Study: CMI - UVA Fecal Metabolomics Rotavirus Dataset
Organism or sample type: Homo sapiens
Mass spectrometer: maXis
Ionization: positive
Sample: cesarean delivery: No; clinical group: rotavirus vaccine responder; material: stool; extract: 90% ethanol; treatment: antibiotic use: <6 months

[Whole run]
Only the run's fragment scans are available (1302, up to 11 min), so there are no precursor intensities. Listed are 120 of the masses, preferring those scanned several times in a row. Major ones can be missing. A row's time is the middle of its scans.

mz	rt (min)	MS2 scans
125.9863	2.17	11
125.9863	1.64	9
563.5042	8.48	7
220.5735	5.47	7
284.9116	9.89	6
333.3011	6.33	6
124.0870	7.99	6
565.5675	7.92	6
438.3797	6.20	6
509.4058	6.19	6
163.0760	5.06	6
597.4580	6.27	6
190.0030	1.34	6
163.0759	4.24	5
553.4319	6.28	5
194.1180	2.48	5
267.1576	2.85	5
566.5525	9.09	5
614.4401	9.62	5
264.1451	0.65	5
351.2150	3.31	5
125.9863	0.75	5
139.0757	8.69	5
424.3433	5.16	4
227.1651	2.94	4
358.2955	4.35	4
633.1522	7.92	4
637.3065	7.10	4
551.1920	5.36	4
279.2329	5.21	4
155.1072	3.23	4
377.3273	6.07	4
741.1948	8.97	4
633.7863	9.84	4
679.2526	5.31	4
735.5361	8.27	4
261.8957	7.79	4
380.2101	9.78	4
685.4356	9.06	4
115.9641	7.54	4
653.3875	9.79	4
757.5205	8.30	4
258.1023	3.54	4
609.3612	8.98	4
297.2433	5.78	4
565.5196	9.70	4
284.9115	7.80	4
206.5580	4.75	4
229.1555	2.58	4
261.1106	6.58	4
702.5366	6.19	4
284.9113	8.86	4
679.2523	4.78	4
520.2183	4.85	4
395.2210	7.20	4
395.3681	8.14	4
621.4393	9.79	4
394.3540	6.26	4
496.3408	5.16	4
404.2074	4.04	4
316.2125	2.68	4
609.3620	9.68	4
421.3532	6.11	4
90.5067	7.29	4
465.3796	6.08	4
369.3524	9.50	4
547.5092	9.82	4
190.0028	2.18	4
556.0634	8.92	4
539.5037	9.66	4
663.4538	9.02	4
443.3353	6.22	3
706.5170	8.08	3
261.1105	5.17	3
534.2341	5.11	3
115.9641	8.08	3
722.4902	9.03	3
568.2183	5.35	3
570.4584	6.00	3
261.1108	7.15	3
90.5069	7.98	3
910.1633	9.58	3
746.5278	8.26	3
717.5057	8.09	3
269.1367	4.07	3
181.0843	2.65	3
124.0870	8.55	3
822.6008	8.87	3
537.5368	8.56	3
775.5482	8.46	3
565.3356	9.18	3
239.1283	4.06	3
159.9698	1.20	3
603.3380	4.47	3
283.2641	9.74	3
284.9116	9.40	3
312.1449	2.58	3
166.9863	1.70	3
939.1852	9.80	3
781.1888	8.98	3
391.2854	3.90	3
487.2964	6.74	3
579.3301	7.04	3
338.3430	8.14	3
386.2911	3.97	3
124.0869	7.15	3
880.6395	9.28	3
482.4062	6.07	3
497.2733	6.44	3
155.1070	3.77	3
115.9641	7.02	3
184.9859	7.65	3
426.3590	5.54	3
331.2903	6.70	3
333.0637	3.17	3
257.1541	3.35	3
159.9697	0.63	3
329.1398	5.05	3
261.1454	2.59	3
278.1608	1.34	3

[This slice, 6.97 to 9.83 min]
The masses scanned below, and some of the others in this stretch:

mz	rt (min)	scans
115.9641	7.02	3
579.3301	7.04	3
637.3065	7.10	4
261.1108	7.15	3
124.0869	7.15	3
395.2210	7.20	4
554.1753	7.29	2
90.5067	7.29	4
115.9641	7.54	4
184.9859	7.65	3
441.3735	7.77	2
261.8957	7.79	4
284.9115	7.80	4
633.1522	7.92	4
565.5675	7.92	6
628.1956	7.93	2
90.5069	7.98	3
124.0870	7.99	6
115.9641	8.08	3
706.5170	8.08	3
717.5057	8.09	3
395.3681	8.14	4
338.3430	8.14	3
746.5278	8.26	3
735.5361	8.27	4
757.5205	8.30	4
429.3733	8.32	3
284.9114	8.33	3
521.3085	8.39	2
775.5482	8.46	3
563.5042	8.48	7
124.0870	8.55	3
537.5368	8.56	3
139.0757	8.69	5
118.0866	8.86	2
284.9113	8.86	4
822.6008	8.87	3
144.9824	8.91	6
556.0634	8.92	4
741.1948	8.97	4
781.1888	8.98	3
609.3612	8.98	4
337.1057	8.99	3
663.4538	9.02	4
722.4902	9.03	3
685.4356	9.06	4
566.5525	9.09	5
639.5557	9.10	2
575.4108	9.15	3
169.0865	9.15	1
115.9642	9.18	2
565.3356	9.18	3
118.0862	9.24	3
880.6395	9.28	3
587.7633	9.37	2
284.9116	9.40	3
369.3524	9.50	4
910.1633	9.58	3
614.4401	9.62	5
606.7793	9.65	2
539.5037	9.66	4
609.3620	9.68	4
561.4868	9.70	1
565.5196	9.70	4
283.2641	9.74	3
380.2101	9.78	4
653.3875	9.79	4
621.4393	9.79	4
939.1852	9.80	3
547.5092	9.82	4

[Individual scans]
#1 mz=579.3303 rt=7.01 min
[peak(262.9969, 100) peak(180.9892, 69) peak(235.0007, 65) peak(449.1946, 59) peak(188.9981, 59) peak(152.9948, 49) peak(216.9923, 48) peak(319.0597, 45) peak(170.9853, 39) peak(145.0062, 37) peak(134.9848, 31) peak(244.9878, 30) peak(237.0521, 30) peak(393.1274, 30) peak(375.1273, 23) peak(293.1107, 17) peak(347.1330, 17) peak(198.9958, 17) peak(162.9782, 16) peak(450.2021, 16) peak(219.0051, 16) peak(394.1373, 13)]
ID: Tentative composition C28H52O10P+.

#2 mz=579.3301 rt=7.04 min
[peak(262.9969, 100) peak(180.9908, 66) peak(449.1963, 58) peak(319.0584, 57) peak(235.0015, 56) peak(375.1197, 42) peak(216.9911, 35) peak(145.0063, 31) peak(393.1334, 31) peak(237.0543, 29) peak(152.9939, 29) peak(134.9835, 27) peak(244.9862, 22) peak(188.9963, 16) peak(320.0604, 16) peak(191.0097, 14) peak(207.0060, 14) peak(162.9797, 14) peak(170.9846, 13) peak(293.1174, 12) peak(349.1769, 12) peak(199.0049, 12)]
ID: Tentative composition C28H52O10P+. (p = 0.67).
Assigned peaks: m/z 134.9835 C3H4O4P+ | m/z 162.9797 C4H4O5P+ | m/z 170.9846 C6H4O4P+ | m/z 180.9908 C4H6O6P+ | m/z 191.0097 C6H8O5P+ | m/z 207.0060 C6H8O6P+ | m/z 216.9911 C7H6O6P+ | m/z 235.0015 C7H8O7P+ | m/z 237.0543 C15H9O3+ | m/z 244.9862 C8H6O7P+ | m/z 293.1174 C19H17O3+ | m/z 349.1769 C16H30O6P+ | m/z 393.1334 C16H26O9P+ | m/z 449.1963 C20H34O9P+

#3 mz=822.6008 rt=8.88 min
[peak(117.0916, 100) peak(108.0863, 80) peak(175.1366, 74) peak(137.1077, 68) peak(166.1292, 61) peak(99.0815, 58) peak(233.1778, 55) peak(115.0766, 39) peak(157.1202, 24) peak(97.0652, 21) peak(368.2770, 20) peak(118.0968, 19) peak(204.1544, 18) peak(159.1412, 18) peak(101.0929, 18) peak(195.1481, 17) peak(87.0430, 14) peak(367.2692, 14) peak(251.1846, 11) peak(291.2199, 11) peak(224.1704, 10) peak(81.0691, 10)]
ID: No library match. No formula scored well. By mass alone: 137.1077 C8H13N2+, 117.0916 C6H13O2+, 99.0815 C6H11O+, 97.0652 C6H9O+.

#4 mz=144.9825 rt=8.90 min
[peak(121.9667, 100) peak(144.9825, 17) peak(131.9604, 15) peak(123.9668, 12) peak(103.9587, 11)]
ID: Likely inorganic or metal-containing ion. (p = 0.80)

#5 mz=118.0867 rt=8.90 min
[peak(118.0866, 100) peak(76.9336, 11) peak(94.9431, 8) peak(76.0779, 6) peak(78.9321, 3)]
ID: Tentative composition C5H12NO2+.

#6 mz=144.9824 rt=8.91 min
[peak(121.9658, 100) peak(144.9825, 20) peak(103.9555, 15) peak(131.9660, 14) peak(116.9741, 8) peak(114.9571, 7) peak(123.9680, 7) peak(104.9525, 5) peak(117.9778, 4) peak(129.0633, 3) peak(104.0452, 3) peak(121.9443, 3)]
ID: Likely inorganic or metal-containing ion. (p = 0.80)

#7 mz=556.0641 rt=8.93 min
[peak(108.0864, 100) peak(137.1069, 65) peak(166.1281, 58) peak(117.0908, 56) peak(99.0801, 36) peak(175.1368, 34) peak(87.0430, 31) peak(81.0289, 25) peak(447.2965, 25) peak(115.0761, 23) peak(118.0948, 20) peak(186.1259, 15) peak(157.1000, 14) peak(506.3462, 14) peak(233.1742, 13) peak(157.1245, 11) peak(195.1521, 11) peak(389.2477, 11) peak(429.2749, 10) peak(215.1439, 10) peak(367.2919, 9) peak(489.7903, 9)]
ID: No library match. No formula scored well. By mass alone: 137.1069 C8H13N2+, 115.0761 C6H11O2+.

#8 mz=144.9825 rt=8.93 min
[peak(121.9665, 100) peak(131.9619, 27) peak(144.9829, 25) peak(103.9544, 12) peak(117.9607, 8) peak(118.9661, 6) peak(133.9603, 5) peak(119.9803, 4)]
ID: Likely inorganic or metal-containing ion. (p = 0.80)

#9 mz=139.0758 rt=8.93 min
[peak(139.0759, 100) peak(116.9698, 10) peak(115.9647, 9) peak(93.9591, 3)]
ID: Likely formula C8H10O2 ([M+H]+, ion C8H11O2+).

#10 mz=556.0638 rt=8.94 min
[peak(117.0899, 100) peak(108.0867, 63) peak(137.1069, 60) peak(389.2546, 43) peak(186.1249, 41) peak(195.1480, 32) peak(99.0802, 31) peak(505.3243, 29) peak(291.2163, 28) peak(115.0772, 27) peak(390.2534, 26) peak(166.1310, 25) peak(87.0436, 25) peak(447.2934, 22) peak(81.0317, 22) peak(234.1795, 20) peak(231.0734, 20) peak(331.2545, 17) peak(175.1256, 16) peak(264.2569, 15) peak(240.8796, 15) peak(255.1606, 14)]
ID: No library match. No formula scored well. By mass alone: 137.1069 C8H13N2+, 87.0436 C4H7O2+.

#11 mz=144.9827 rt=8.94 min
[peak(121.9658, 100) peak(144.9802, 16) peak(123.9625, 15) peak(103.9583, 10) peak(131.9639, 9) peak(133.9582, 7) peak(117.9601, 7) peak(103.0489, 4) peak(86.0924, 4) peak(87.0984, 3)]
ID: Likely inorganic or metal-containing ion. (p = 0.80)

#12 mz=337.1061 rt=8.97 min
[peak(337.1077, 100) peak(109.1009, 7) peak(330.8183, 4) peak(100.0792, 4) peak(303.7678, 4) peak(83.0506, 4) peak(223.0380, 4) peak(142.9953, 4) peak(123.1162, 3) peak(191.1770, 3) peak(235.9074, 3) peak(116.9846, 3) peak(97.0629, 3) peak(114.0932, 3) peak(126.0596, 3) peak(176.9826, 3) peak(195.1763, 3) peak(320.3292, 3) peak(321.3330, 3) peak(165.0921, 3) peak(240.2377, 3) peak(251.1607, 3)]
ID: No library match. No formula scored well. By mass alone: 165.0921 C10H13O2+, 123.1162 C9H15+, 109.1009 C8H13+.

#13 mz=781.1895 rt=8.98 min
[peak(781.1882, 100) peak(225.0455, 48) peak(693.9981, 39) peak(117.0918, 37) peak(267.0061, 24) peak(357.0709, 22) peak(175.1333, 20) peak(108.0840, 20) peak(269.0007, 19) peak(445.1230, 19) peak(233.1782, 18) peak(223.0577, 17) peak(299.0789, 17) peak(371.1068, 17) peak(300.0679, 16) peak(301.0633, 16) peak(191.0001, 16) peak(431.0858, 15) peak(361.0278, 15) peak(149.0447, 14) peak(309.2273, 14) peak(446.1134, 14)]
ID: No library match. No formula scored well. By mass alone: 117.0918 C6H13O2+.

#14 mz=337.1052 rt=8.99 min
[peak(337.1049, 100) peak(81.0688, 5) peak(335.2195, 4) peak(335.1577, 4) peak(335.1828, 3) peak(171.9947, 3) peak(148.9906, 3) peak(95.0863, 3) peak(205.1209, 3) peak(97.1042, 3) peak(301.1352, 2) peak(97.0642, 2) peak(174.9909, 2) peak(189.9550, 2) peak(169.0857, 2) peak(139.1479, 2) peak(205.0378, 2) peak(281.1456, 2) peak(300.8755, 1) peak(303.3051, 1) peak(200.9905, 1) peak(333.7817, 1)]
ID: Tentative composition C18H18NaO5+. This scan alone may not settle the call.

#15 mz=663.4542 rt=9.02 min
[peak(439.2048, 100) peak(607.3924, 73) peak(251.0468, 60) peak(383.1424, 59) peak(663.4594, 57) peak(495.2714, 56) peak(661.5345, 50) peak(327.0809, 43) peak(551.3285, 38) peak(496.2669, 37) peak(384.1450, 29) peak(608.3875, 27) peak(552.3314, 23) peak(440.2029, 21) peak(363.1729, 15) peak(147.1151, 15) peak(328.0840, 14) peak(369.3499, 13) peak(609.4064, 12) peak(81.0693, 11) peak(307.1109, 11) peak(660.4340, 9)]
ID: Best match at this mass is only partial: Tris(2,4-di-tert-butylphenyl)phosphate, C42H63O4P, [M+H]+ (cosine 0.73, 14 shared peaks). No formula scored well. Precursor loses C4H8 to 607.3924. By mass alone: 81.0693 C6H9+.

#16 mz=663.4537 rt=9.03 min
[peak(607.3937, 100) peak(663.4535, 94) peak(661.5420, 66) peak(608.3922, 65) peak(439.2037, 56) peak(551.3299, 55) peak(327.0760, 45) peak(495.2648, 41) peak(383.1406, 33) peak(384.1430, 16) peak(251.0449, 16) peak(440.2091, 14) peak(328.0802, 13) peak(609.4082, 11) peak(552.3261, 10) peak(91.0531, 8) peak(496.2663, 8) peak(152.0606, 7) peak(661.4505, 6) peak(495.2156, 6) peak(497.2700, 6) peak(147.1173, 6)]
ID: [M+H]+ of C42H63O4P; a weak lead is Tris(2,4-di-tert-butylphenyl)phosphate, CC(C)(C)c1ccc(OP(=O)(Oc2ccc(C(C)(C)C)cc2C(C)(C)C)Oc2ccc(C(C)(C)C)cc2C(C)(C)C)c(C(C)(C)C)c1 or something close to it. This scan alone may not settle the call. (p = 0.65).
Candidates for C42H63O4P [M+H]+, with the chance of each: Tris(2,4-di-tert-butylphenyl)phosphate, CC(C)(C)c1ccc(OP(=O)(Oc2ccc(C(C)(C)C)cc2C(C)(C)C)Oc2ccc(C(C)(C)C)cc2C(C)(C)C)c(C(C)(C)C)c1: 0.19 | other: 0.81
Assigned peaks: m/z 147.1173 C11H15+ | m/z 383.1406 C22H24O4P+ | m/z 439.2037 C26H32O4P+ | m/z 495.2648 C30H40O4P+ | m/z 551.3299 C34H48O4P+ | m/z 607.3937 C38H56O4P+ loss of C4H8 | m/z 609.4082 C38H58O4P+ loss of C4H6 | m/z 663.4535 precursor

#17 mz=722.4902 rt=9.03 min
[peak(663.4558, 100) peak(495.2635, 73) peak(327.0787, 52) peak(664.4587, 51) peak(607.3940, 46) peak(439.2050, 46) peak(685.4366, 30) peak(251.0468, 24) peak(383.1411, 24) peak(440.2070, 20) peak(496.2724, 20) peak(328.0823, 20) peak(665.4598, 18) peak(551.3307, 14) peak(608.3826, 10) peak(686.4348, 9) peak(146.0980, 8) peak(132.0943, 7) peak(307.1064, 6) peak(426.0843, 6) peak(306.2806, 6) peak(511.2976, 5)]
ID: Tentative composition C44H69NO5P+. (p = 0.58).
Assigned peaks: m/z 251.0468 C12H12O4P+ | m/z 306.2806 C20H36NO+ | m/z 327.0787 C18H16O4P+ | m/z 383.1411 C22H24O4P+ | m/z 439.2050 C26H32O4P+ | m/z 496.2724 C30H41O4P+• | m/z 511.2976 C31H44O4P+ | m/z 551.3307 C34H48O4P+ | m/z 607.3940 C38H56O4P+ | m/z 663.4558 C42H64O4P+ loss of C2H5NO

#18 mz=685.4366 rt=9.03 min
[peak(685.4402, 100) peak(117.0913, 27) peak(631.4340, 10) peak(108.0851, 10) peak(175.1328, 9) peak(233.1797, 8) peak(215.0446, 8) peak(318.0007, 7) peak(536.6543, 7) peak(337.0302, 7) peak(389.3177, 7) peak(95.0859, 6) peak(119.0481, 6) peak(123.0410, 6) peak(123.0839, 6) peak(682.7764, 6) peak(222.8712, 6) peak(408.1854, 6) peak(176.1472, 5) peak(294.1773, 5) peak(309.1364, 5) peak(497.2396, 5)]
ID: Elutes with scan 16, and the two masses fit one molecule, C42H63O4P, as [M+H]+ there and [M+Na]+ here. So this ion is probably C42H63NaO4P+.

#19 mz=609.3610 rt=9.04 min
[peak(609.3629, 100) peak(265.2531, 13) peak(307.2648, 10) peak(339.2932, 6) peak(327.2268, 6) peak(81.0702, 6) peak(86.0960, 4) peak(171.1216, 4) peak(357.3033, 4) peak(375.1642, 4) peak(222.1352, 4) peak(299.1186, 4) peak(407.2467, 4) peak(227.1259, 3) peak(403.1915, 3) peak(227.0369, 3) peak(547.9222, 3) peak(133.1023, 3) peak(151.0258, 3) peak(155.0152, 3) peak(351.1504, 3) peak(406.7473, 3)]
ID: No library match. No formula scored well. By mass alone: 133.1023 C10H13+, 86.0960 C5H12N+, 81.0702 C6H9+. Often a marker: 86.0960 (leucine or isoleucine immonium); isomers are possible.

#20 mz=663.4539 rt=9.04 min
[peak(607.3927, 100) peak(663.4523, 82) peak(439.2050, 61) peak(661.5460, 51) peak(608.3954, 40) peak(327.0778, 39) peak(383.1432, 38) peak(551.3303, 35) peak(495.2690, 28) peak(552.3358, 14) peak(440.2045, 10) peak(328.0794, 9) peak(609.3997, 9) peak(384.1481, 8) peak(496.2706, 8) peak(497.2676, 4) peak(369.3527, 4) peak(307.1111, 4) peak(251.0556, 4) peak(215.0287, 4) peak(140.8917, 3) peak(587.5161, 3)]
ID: Likely Tris(2,4-di-tert-butylphenyl)phosphate, CC(C)(C)c1ccc(OP(=O)(Oc2ccc(C(C)(C)C)cc2C(C)(C)C)Oc2ccc(C(C)(C)C)cc2C(C)(C)C)c(C(C)(C)C)c1 (C42H63O4P, [M+H]+). (p = 0.74). Likely class: Organic phosphoric acids and derivatives.
Candidates for C42H63O4P [M+H]+, with the chance of each: Tris(2,4-di-tert-butylphenyl)phosphate, CC(C)(C)c1ccc(OP(=O)(Oc2ccc(C(C)(C)C)cc2C(C)(C)C)Oc2ccc(C(C)(C)C)cc2C(C)(C)C)c(C(C)(C)C)c1: 0.74 | other: 0.26
Assigned peaks: m/z 327.0778 C18H16O4P+ | m/z 369.3527 C27H45+ | m/z 383.1432 C22H24O4P+ | m/z 439.2050 C26H32O4P+ | m/z 495.2690 C30H40O4P+ | m/z 551.3303 C34H48O4P+ | m/z 607.3927 C38H56O4P+ loss of C4H8 | m/z 663.4523 precursor

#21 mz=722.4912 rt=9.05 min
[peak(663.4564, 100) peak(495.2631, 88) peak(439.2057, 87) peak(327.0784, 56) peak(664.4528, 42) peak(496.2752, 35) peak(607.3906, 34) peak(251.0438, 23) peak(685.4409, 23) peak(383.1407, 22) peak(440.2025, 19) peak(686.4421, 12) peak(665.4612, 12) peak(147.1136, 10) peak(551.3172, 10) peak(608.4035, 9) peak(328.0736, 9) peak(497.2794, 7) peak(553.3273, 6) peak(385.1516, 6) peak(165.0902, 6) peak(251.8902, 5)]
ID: Tentative composition C44H69NO5P+. (p = 0.58).
Assigned peaks: m/z 327.0784 C18H16O4P+ | m/z 328.0736 C17H15NO4P+ | m/z 383.1407 C22H24O4P+ | m/z 439.2057 C26H32O4P+ | m/z 496.2752 C30H41O4P+• | m/z 607.3906 C38H56O4P+ | m/z 663.4564 C42H64O4P+ loss of C2H5NO | m/z 664.4528 C41H63NO4P+ loss of C3H6O | m/z 665.4612 C41H64NO4P+•

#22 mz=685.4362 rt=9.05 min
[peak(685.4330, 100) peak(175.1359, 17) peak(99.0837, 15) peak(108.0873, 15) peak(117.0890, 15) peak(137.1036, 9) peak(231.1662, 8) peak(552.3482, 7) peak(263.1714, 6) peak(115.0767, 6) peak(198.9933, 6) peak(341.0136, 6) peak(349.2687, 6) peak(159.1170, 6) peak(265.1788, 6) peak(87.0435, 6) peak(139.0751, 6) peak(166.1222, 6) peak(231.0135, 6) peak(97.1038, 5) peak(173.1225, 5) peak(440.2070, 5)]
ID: Appears at about the same time as scan 20, and the two masses fit one molecule, C42H63O4P, as [M+H]+ there and [M+Na]+ here. So this ion is probably C42H63NaO4P+.

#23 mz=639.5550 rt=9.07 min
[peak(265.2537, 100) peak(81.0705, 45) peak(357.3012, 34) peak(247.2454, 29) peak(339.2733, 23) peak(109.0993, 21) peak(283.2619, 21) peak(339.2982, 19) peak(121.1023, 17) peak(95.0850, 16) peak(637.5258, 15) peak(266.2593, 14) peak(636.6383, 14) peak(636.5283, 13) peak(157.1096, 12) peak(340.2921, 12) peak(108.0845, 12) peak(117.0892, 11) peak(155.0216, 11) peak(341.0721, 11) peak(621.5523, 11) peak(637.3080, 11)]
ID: Tentative composition C39H75O6+.

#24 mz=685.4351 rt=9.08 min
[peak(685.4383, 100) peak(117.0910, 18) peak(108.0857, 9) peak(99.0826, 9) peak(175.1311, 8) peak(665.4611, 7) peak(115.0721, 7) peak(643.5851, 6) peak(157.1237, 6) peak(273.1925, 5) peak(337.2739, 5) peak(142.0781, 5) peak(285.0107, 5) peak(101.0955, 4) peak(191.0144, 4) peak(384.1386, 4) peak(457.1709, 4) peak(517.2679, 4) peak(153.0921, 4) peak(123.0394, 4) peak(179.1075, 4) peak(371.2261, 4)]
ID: Appears at about the same time as scan 20, and the two masses fit one molecule, C42H63O4P, as [M+H]+ there and [M+Na]+ here. So this ion is probably C42H63NaO4P+.

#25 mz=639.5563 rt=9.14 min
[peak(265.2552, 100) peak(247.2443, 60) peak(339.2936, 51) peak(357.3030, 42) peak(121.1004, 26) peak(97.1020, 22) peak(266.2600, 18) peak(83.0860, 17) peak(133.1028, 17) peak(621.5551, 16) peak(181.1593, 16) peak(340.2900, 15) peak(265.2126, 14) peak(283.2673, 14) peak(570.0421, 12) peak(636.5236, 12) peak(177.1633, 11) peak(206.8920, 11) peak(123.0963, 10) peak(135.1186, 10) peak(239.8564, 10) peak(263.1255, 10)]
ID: The ion is C39H75O6+. Much of the strong signal is not assigned to this ion.

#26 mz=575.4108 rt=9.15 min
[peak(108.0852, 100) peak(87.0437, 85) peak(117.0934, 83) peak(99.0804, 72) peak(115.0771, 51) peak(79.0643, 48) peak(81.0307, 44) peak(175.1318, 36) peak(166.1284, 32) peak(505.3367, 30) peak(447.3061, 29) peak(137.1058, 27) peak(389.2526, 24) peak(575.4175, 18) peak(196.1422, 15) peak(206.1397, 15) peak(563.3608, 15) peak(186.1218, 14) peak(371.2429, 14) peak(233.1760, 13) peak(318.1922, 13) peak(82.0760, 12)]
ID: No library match. No formula scored well. By mass alone: 87.0437 C4H7O2+.

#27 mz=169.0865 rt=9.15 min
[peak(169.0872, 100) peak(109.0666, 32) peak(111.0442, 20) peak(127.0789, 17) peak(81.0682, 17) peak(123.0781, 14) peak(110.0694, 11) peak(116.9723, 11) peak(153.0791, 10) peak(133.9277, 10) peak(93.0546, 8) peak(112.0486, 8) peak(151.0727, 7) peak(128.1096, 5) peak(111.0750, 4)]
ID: The ion is C9H13O3+. This scan alone may not settle the call.

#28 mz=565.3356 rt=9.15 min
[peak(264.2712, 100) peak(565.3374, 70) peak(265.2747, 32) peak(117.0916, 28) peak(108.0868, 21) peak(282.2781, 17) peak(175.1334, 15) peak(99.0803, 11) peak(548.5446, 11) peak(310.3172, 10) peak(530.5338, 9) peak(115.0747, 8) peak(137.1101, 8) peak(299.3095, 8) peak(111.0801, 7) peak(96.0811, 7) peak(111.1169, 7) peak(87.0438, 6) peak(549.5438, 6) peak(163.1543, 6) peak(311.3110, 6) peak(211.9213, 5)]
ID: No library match. No formula scored well. By mass alone: 117.0916 C6H13O2+, 111.1169 C8H15+, 96.0811 C6H10N+, 87.0438 C4H7O2+.

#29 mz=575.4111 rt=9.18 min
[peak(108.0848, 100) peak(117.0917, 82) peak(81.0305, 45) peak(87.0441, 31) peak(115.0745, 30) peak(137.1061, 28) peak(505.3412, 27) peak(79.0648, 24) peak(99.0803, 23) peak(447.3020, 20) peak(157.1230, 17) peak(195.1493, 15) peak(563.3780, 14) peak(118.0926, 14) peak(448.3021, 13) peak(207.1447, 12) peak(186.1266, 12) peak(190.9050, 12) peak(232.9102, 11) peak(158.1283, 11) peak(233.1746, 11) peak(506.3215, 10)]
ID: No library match. No formula scored well. By mass alone: 158.1283 C7H16N3O+, 157.1230 C9H17O2+, 117.0917 C6H13O2+, 87.0441 C4H7O2+.

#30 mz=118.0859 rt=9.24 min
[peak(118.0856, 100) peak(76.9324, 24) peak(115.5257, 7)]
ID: Tentative composition C5H12NO2+. This scan alone may not settle the call.

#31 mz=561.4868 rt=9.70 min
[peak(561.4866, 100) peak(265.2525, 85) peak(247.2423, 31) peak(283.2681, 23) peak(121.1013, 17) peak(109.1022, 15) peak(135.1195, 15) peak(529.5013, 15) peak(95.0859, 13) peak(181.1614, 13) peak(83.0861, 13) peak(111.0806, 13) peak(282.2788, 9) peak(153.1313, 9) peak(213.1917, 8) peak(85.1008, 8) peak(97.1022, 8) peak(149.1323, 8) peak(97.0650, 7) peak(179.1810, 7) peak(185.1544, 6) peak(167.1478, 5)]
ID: Tentative composition C36H65O4+. This scan alone may not settle the call. (p = 0.89).
Assigned peaks: m/z 83.0861 C6H11+ | m/z 85.1008 C6H13+ | m/z 95.0859 C7H11+ | m/z 97.0650 C6H9O+ | m/z 97.1022 C7H13+ | m/z 109.1022 C8H13+ | m/z 111.0806 C7H11O+ | m/z 121.1013 C9H13+ | m/z 149.1323 C11H17+ | m/z 185.1544 C11H21O2+ | m/z 247.2423 C18H31+ | m/z 265.2525 C18H33O+ | m/z 561.4866 precursor

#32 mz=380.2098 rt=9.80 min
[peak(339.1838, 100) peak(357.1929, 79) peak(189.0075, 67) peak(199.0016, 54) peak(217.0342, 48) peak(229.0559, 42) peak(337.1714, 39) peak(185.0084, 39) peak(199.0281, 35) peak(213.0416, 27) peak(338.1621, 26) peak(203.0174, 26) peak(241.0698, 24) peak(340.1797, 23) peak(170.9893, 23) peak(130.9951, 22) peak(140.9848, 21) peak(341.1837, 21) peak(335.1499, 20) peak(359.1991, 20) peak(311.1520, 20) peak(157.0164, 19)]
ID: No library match. No formula scored well. Precursor loses C3H6 to 338.1621, C2H7N to 335.1499.

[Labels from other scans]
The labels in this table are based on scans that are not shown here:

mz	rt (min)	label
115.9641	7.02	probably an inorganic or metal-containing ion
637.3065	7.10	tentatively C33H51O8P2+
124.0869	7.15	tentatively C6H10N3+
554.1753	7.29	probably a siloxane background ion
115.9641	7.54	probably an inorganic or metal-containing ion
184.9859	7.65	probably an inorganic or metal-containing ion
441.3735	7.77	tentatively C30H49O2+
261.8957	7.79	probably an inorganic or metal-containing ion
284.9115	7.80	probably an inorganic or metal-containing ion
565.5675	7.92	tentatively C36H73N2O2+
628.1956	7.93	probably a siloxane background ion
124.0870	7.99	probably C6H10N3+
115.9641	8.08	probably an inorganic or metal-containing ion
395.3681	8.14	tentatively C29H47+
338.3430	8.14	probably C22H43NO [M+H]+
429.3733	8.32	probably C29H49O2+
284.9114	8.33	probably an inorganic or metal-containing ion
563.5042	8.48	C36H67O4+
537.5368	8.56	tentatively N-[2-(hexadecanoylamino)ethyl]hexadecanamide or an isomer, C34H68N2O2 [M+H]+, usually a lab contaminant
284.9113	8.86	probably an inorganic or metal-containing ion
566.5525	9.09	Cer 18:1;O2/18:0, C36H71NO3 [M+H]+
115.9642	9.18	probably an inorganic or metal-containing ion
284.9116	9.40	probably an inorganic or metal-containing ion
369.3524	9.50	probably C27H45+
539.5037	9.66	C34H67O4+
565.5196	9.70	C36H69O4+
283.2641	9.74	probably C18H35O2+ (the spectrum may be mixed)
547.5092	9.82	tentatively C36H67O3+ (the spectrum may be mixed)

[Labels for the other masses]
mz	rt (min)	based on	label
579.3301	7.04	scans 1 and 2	tentatively C28H52O10P+
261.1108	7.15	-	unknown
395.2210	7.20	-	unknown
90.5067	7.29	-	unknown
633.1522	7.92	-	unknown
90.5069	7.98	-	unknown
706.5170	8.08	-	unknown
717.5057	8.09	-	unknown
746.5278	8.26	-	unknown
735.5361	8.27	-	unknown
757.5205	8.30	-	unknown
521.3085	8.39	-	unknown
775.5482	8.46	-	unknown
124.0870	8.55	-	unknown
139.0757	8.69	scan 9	probably C8H10O2 [M+H]+
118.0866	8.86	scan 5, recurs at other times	tentatively C5H12NO2+ (perhaps background, or a peak's tail)
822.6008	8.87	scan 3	unknown
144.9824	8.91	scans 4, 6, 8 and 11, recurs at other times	probably an inorganic or metal-containing ion (perhaps background, or a peak's tail)
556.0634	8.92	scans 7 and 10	unknown
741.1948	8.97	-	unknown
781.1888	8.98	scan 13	unknown
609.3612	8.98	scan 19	unknown
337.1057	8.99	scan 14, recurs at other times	tentatively C18H18NaO5+ (perhaps background, or a peak's tail)
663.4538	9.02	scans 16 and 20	likely Tris(2,4-di-tert-butylphenyl)phosphate, C42H63O4P [M+H]+, usually a lab contaminant
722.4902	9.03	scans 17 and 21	tentatively C44H69NO5P+
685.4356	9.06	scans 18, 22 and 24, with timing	probably [M+Na]+ of the molecule that gives 663.4538 (likely Tris(2,4-di-tert-butylphenyl)phosphate), usually a lab contaminant
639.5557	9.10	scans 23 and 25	tentatively C39H75O6+
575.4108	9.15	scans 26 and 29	unknown
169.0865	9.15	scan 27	probably C9H13O3+
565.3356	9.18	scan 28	unknown
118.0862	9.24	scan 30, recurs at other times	tentatively C5H12NO2+ (perhaps background, or a peak's tail)
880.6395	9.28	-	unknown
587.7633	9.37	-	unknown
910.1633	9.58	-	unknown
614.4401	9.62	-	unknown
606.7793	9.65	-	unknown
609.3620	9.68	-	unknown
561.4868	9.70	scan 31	tentatively C36H65O4+
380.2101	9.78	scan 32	unknown
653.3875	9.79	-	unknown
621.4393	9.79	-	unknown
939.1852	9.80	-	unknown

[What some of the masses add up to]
- At 9.02 min, 2 masses probably come from one molecule, likely Tris(2,4-di-tert-butylphenyl)phosphate (C42H63O4P), usually a lab contaminant: 663.4538 [M+H]+ and 685.4356 [M+Na]+.